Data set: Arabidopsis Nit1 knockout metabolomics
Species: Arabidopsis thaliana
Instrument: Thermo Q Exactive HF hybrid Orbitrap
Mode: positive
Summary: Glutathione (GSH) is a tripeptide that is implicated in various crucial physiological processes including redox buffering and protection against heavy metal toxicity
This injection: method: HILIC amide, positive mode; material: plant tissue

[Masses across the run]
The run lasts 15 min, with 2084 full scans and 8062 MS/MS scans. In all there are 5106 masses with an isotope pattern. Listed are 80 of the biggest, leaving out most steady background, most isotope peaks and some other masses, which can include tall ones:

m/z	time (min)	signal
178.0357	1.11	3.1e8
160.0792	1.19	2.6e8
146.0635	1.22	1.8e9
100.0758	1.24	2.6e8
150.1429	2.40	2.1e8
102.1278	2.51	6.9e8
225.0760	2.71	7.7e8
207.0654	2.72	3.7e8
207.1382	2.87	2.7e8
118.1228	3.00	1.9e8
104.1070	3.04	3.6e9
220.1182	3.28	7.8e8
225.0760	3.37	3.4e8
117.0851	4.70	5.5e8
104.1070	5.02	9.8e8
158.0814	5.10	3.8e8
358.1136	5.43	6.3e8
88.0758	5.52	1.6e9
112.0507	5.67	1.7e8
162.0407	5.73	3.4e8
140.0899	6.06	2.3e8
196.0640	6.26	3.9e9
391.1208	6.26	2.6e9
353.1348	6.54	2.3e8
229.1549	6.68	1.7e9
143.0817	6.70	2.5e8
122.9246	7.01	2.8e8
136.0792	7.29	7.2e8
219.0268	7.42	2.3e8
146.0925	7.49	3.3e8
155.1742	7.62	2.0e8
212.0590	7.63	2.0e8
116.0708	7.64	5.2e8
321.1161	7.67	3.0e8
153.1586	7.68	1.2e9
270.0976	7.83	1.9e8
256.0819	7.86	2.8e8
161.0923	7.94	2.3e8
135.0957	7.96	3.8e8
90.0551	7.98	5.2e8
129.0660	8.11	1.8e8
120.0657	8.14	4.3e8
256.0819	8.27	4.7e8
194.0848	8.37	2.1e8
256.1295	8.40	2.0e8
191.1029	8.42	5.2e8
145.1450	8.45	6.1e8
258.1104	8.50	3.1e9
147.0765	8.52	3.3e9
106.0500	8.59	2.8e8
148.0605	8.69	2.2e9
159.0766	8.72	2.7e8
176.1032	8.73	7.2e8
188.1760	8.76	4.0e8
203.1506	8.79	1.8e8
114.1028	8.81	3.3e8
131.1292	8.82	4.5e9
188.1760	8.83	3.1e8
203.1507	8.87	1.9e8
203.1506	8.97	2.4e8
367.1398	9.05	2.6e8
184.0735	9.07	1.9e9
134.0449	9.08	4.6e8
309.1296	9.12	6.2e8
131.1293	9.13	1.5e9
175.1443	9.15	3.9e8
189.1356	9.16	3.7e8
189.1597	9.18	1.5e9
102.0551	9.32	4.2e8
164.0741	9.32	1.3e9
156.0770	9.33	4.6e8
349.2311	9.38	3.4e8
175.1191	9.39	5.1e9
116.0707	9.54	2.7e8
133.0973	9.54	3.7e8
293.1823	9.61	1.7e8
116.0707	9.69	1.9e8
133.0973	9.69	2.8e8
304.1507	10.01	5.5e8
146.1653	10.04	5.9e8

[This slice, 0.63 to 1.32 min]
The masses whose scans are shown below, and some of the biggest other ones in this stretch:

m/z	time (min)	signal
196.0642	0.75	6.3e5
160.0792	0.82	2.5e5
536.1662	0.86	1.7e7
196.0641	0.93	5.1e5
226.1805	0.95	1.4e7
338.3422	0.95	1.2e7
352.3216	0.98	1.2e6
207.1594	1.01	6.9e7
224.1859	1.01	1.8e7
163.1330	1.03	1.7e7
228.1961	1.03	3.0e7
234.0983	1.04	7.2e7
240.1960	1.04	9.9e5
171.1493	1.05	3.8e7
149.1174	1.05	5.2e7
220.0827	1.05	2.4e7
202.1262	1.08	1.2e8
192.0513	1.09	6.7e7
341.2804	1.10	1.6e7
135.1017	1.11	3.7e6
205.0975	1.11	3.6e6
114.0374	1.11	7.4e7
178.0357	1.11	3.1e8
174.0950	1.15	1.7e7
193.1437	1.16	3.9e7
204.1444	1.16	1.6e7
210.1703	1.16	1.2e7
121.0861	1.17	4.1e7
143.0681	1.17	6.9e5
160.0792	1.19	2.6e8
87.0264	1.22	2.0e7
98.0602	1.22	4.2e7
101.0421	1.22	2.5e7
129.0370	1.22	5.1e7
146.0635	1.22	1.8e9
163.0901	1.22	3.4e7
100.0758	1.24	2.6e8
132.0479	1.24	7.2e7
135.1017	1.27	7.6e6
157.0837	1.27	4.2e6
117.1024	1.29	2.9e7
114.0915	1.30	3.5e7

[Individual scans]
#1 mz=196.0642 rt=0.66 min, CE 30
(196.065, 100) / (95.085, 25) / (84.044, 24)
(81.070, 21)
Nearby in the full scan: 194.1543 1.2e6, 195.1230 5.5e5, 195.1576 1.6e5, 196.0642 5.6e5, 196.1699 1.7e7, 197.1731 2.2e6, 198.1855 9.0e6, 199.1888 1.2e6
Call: Best ion formula, uncertain: C6H14NO4S+. A better scan would help confirm this. The spectrum may be mixed.
Fragment ions:
- 196.065 C6H14NO4S+ (precursor)
- 84.044 C4H6NO+
- 81.070 C6H9+

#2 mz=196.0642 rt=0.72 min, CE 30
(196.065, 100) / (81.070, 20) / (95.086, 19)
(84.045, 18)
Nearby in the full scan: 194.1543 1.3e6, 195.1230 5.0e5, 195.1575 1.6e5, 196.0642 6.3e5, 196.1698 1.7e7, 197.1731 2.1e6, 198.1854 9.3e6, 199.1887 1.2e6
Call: [M+H]+ of C6H13NO4S, probably MES, O=S(=O)(O)CCN1CCOCC1. A better scan would help confirm this. The spectrum may be mixed.
Chance of each structure for C6H13NO4S [M+H]+:
- MES, O=S(=O)(O)CCN1CCOCC1, p=0.88
- something else, p=0.12
Fragment ions:
- 196.065 C6H14NO4S+ (precursor)
- 84.045 C4H6NO+
- 81.070 C6H9+

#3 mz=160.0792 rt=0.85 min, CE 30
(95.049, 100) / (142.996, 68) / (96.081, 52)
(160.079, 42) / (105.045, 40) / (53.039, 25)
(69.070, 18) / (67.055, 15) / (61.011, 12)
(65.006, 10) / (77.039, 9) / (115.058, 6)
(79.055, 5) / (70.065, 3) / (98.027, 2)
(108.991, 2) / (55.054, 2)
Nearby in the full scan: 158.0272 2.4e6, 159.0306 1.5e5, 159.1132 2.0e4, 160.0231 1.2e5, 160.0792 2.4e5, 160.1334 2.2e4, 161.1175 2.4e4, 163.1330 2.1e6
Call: Tentatively 6-methylsulfinylhexanenitrile, C[S+]([O-])CCCCCC#N or a related isomer (C7H13NOS, [M+H]+).
Chance of each structure for C7H13NOS [M+H]+:
- 6-methylsulfinylhexanenitrile, C[S+]([O-])CCCCCC#N, p=0.37
- 6-(methylthio)hexanenitrile oxide, CSCCCCCC#[N+][O-], p=0.07
- something else, p=0.56
Fragment ions:
- 160.079 C7H14NOS+ (precursor)
- 115.058 C6H11S+ loss of CH3NO
- 96.081 C6H10N+ loss of CH4OS
- 95.049 C6H7O+
- 79.055 C6H7+
- 77.039 C6H5+
- 69.070 C5H9+ loss of C2H5NOS
- 67.055 C5H7+ loss of C2H7NOS
- 65.006 CH5OS+ loss of C6H9N
- 61.011 C2H5S+ loss of C5H9NO
- 53.039 C4H5+ loss of C3H9NOS

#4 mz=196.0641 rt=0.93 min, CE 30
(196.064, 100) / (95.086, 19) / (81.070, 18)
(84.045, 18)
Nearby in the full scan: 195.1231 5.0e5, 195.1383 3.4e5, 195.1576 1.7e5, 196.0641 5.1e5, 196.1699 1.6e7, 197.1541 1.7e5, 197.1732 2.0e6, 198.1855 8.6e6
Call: Likely formula C6H13NO4S ([M+H]+, ion C6H14NO4S+). A better scan would help confirm this. The spectrum may be mixed.
Chance of each structure for C6H13NO4S [M+H]+:
- MES, O=S(=O)(O)CCN1CCOCC1, p=0.10
- something else, p=0.90
Fragment ions:
- 196.064 C6H14NO4S+ (precursor)
- 84.045 C4H6NO+
- 81.070 C6H9+

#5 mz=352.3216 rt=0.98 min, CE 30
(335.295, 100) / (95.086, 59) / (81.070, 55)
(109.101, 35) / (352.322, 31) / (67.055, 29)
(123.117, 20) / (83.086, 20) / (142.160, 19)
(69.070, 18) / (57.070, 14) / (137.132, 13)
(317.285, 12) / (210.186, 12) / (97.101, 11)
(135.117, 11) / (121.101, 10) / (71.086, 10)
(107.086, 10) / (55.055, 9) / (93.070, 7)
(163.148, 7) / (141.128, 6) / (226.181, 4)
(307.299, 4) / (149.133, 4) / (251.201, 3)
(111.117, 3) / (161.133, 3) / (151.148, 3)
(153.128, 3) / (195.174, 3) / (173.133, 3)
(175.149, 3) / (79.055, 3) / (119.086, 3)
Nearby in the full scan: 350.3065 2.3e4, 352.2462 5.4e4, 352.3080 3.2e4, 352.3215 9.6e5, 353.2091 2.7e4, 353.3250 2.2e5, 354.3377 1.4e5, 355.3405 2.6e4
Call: Tentatively the lipid FA 22:3 (C22H38O2, [M+NH4]+).
Fragment ions:
- 352.322 C22H42NO2+ (precursor)
- 335.295 C22H39O2+ loss of NH3
- 317.285 C22H37O+ loss of H2O + NH3
- 210.186 C13H24NO+ loss of C9H18O
- 163.148 C12H19+ loss of C10H23NO2
- 141.128 C9H17O+
- 137.132 C10H17+
- 135.117 C10H15+
- 123.117 C9H15+
- 121.101 C9H13+
- 109.101 C8H13+
- 107.086 C8H11+
- 97.101 C7H13+
- 95.086 C7H11+
- 93.070 C7H9+
- 83.086 C6H11+
- 81.070 C6H9+
- 71.086 C5H11+
- 69.070 C5H9+
- 67.055 C5H7+
- 57.070 C4H9+
- 55.055 C4H7+

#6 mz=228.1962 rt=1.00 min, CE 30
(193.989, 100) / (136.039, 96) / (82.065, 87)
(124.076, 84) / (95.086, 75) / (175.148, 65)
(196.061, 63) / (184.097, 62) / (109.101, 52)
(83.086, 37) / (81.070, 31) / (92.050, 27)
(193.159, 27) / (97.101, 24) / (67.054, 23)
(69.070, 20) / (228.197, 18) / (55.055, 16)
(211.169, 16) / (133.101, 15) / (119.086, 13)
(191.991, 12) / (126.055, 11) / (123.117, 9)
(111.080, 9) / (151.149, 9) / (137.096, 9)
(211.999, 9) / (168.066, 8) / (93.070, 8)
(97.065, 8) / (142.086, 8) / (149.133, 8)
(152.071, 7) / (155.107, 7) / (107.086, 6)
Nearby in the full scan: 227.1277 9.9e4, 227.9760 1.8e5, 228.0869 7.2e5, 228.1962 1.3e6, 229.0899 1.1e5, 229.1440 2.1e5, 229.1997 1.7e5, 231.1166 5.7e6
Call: Best ion formula, uncertain: C13H26NO2+.
Fragment ions:
- 228.197 C13H26NO2+ (precursor)
- 211.169 C13H23O2+ loss of NH3
- 193.159 C13H21O+ loss of H2O + NH3
- 175.148 C13H19+ loss of 2 H2O + NH3
- 155.107 C9H15O2+ loss of C4H11N
- 151.149 C11H19+ loss of C2H7NO2
- 149.133 C11H17+
- 142.086 C7H12NO2+ loss of C6H14
- 133.101 C10H13+
- 124.076 C7H10NO+
- 123.117 C9H15+ loss of C4H11NO2
- 119.086 C9H11+
- 111.080 C7H11O+ loss of C6H15NO
- 109.101 C8H13+ loss of C5H13NO2
- 107.086 C8H11+
- 97.101 C7H13+ loss of C6H13NO2
- 97.065 C6H9O+ loss of C7H17NO
- 95.086 C7H11+ loss of C6H15NO2
- 93.070 C7H9+
- 92.050 C6H6N+
- 83.086 C6H11+ loss of C7H15NO2
- 82.065 C5H8N+ loss of C8H18O2
- 81.070 C6H9+ loss of C7H17NO2
- 69.070 C5H9+ loss of C8H17NO2
- 67.054 C5H7+ loss of C8H19NO2
- 55.055 C4H7+ loss of C9H19NO2

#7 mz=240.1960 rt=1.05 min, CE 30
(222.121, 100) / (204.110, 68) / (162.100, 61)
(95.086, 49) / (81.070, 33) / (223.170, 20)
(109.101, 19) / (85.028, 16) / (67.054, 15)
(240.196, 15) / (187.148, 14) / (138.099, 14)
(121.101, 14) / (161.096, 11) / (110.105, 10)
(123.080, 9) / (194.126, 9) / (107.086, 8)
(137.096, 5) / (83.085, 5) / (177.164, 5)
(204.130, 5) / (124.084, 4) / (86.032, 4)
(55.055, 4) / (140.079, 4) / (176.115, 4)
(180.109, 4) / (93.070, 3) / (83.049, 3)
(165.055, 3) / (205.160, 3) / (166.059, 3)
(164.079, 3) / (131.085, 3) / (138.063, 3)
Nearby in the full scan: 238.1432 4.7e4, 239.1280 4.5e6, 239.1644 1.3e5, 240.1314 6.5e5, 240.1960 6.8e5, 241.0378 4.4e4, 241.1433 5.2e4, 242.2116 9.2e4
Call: Best ion formula, uncertain: C14H26NO2+. Some main peaks are unassigned, so the spectrum may be mixed.

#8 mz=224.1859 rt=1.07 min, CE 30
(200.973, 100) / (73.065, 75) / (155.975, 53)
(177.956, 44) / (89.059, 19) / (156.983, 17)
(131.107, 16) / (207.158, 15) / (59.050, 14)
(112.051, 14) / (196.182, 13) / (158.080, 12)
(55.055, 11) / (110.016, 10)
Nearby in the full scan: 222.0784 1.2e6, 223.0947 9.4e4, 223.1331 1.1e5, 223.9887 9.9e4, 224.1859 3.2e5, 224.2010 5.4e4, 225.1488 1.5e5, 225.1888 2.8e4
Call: Likely formula C10H22O4 ([M+NH4]+, ion C10H26NO4+).

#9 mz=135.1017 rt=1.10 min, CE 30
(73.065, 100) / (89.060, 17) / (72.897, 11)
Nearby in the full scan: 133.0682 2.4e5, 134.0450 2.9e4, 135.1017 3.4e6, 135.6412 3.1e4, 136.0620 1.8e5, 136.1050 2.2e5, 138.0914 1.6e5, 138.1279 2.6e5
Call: [M+H]+ of C6H14O3, probably 2-(2-Ethoxyethoxy)ethanol, CCOCCOCCO. Likely class: Organooxygen compounds.
Chance of each structure for C6H14O3 [M+H]+:
- 2-(2-Ethoxyethoxy)ethanol, CCOCCOCCO, p=0.77
- something else, p=0.23
Fragment ions:
- 89.060 C4H9O2+ loss of C2H6O
- 73.065 C4H9O+ (piece *CCOCC)

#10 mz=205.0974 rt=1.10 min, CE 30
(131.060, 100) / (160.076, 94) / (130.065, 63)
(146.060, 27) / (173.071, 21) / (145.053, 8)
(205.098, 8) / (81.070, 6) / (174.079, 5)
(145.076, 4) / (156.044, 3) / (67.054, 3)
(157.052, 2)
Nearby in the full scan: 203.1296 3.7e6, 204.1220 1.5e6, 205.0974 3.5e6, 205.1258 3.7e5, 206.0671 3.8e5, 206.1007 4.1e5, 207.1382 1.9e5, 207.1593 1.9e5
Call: Tentatively 2-(1-methoxyindol-3-yl)acetamide, COn1cc(CC(N)=O)c2ccccc21 (C11H12N2O2, [M+H]+). Likely class: Indoles and derivatives.
Chance of each structure for C11H12N2O2 [M+H]+:
- 2-(1-methoxyindol-3-yl)acetamide, COn1cc(CC(N)=O)c2ccccc21, p=0.53
- 2-(1H-indol-3-yl)-N-methoxyacetamide, CONC(=O)Cc1c[nH]c2ccccc12, p=0.12
- something else, p=0.35
Fragment ions:
- 205.098 C11H13N2O2+ (precursor)
- 173.071 C10H9N2O+ loss of CH4O
- 160.076 C10H10NO+ loss of CH3NO
- 146.060 C9H8NO+ loss of C2H5NO
- 145.076 C9H9N2+ loss of C2H4O2
- 131.060 C8H7N2+ loss of C3H6O2
- 130.065 C9H8N+ loss of C2H5NO2
- 81.070 C6H9+ loss of C5H4N2O2

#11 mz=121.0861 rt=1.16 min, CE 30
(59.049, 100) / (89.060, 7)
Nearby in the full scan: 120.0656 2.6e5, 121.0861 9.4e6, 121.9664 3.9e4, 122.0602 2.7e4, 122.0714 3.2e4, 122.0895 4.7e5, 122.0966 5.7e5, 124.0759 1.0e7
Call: Tentatively 2-(2-Methoxyethoxy)ethanol, COCCOCCO (C5H12O3, [M+H]+). Likely class: Organooxygen compounds.
Chance of each structure for C5H12O3 [M+H]+:
- 2-(2-Methoxyethoxy)ethanol, COCCOCCO, p=0.60
- something else, p=0.40
Fragment ions:
- 89.060 C4H9O2+ loss of CH4O
- 59.049 C3H7O+ loss of C2H6O2

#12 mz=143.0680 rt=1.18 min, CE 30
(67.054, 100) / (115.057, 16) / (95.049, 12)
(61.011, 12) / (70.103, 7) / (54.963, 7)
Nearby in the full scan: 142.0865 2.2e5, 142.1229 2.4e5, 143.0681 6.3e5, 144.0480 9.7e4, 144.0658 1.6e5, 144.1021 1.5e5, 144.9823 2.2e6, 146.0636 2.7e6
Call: Elutes with scan 11, and together they fit one molecule, C5H12O3, as [M+H]+ there and [M+Na]+ here. Tentatively 2-(2-Methoxyethoxy)ethanol, COCCOCCO (C5H12O3, [M+Na]+). Likely class: Organooxygen compounds. Another ion of the same compound would help confirm this.
Fragment ions:
- 67.054 C5H7+

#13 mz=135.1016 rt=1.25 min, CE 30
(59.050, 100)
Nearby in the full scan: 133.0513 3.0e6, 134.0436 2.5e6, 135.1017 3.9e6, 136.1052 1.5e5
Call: Likely formula C6H14O3 ([M+H]+, ion C6H15O3+).
Chance of each structure for C6H14O3 [M+H]+:
- 1,2,6-Hexanetriol, OCCCCC(O)CO, p=0.16
- Diglyme, COCCOCCOC, p=0.07
- something else, p=0.77
Fragment ions:
- 59.050 C3H7O+ loss of C3H8O2

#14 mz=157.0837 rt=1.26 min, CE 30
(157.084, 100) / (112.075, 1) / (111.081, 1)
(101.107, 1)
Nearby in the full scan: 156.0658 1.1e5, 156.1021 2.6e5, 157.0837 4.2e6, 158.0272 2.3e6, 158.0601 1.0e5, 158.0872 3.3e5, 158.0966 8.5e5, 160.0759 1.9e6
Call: Elutes with scan 13, and together they fit one molecule, C6H14O3, as [M+H]+ there and [M+Na]+ here. So this ion is probably C6H14NaO3+.

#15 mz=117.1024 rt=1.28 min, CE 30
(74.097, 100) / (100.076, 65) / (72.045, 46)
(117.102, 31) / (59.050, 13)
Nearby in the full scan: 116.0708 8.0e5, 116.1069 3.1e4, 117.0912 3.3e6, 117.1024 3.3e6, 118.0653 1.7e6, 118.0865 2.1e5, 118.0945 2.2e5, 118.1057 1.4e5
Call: [M+H]+ of C5H12N2O, probably 1,1-diethylurea, CCN(CC)C(N)=O. Likely class: Organic carbonic acids and derivatives. The spectrum may be mixed.
Chance of each structure for C5H12N2O [M+H]+:
- 1,1-diethylurea, CCN(CC)C(N)=O, p=0.75
- something else, p=0.25
Fragment ions:
- 117.102 C5H13N2O+ (precursor)
- 100.076 C5H10NO+ loss of NH3
- 74.097 C4H12N+ loss of HNCO
- 72.045 C3H6NO+ loss of C2H7N
- 59.050 C3H7O+ loss of C2H6N2

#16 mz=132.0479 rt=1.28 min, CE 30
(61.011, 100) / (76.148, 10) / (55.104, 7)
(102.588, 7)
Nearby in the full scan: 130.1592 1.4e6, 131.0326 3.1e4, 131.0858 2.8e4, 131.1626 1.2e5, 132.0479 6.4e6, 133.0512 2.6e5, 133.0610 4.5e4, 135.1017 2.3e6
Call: The ion is C5H10NOS+. A better scan would help confirm this.
Fragment ions:
- 61.011 C2H5S+ loss of C3H5NO

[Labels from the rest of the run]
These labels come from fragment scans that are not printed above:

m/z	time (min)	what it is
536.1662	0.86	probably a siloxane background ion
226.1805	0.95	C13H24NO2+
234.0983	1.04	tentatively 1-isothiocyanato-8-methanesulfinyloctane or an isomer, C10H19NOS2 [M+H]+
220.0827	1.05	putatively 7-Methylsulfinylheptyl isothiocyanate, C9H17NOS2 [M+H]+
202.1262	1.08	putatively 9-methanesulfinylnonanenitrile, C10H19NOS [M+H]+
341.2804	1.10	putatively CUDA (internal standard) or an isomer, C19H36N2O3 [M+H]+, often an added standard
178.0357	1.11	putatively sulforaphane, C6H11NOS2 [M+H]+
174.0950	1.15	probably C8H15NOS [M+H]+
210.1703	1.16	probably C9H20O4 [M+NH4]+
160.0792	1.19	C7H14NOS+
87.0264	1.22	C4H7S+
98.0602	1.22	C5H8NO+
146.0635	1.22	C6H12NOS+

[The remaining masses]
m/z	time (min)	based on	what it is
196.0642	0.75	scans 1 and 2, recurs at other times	likely MES, C6H13NO4S [M+H]+ (the spectrum may be mixed), usually a lab contaminant (perhaps background, or a peak's tail)
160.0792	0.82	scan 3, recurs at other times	tentatively 6-methylsulfinylhexanenitrile or an isomer, C7H13NOS [M+H]+ (perhaps background, or a peak's tail)
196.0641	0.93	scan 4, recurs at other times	probably C6H13NO4S [M+H]+ (the spectrum may be mixed) (perhaps background, or a peak's tail)
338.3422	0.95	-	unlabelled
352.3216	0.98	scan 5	tentatively FA 22:3, C22H38O2 [M+NH4]+
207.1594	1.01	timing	probably [M+H]+ of the molecule that gives 224.1859 (C10H22O4)
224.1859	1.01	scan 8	probably C10H22O4 [M+NH4]+
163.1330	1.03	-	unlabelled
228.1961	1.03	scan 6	tentatively C13H26NO2+
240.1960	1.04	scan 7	tentatively C14H26NO2+ (the spectrum may be mixed)
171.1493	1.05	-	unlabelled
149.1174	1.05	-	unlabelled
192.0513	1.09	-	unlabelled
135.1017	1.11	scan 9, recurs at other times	likely 2-(2-Ethoxyethoxy)ethanol, C6H14O3 [M+H]+, usually a lab contaminant (perhaps background, or a peak's tail)
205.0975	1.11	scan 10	tentatively 2-(1-methoxyindol-3-yl)acetamide, C11H12N2O2 [M+H]+
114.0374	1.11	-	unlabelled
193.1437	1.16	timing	probably [M+H]+ of the molecule that gives 210.1703 (C9H20O4)
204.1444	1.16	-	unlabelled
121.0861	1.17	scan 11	tentatively 2-(2-Methoxyethoxy)ethanol, C5H12O3 [M+H]+, usually a lab contaminant
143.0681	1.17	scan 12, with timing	probably [M+Na]+ of the molecule that gives 121.0861 (tentatively 2-(2-Methoxyethoxy)ethanol), usually a lab contaminant
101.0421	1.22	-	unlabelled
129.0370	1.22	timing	probably [M+H-NH3]+ of the molecule that gives 146.0635 (C6H11NOS)
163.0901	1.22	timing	probably [M+NH4]+ of the molecule that gives 146.0635 (C6H11NOS)
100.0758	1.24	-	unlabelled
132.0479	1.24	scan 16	probably C5H10NOS+
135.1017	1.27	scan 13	probably C6H14O3 [M+H]+
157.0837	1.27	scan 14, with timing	probably [M+Na]+ of the molecule that gives 135.1017 (C6H14O3)
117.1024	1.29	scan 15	likely 1,1-diethylurea, C5H12N2O [M+H]+ (the spectrum may be mixed), usually a lab contaminant
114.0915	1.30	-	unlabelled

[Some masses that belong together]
- At 1.01 min, 2 masses probably come from one molecule, C10H22O4: 224.1859 [M+NH4]+ and 207.1594 [M+H]+.
- At 1.16 min, 2 masses probably come from one molecule, C9H20O4: 210.1703 [M+NH4]+ and 193.1437 [M+H]+.
- At 1.17 min, 2 masses probably come from one molecule, tentatively 2-(2-Methoxyethoxy)ethanol (C5H12O3), usually a lab contaminant: 121.0861 [M+H]+ and 143.0681 [M+Na]+.
- At 1.22 min, 3 masses probably come from one molecule, C6H11NOS: 146.0635 [M+H]+, 163.0901 [M+NH4]+ and 129.0370 [M+H-NH3]+.
- At 1.27 min, 2 masses probably come from one molecule, C6H14O3: 135.1017 [M+H]+ and 157.0837 [M+Na]+.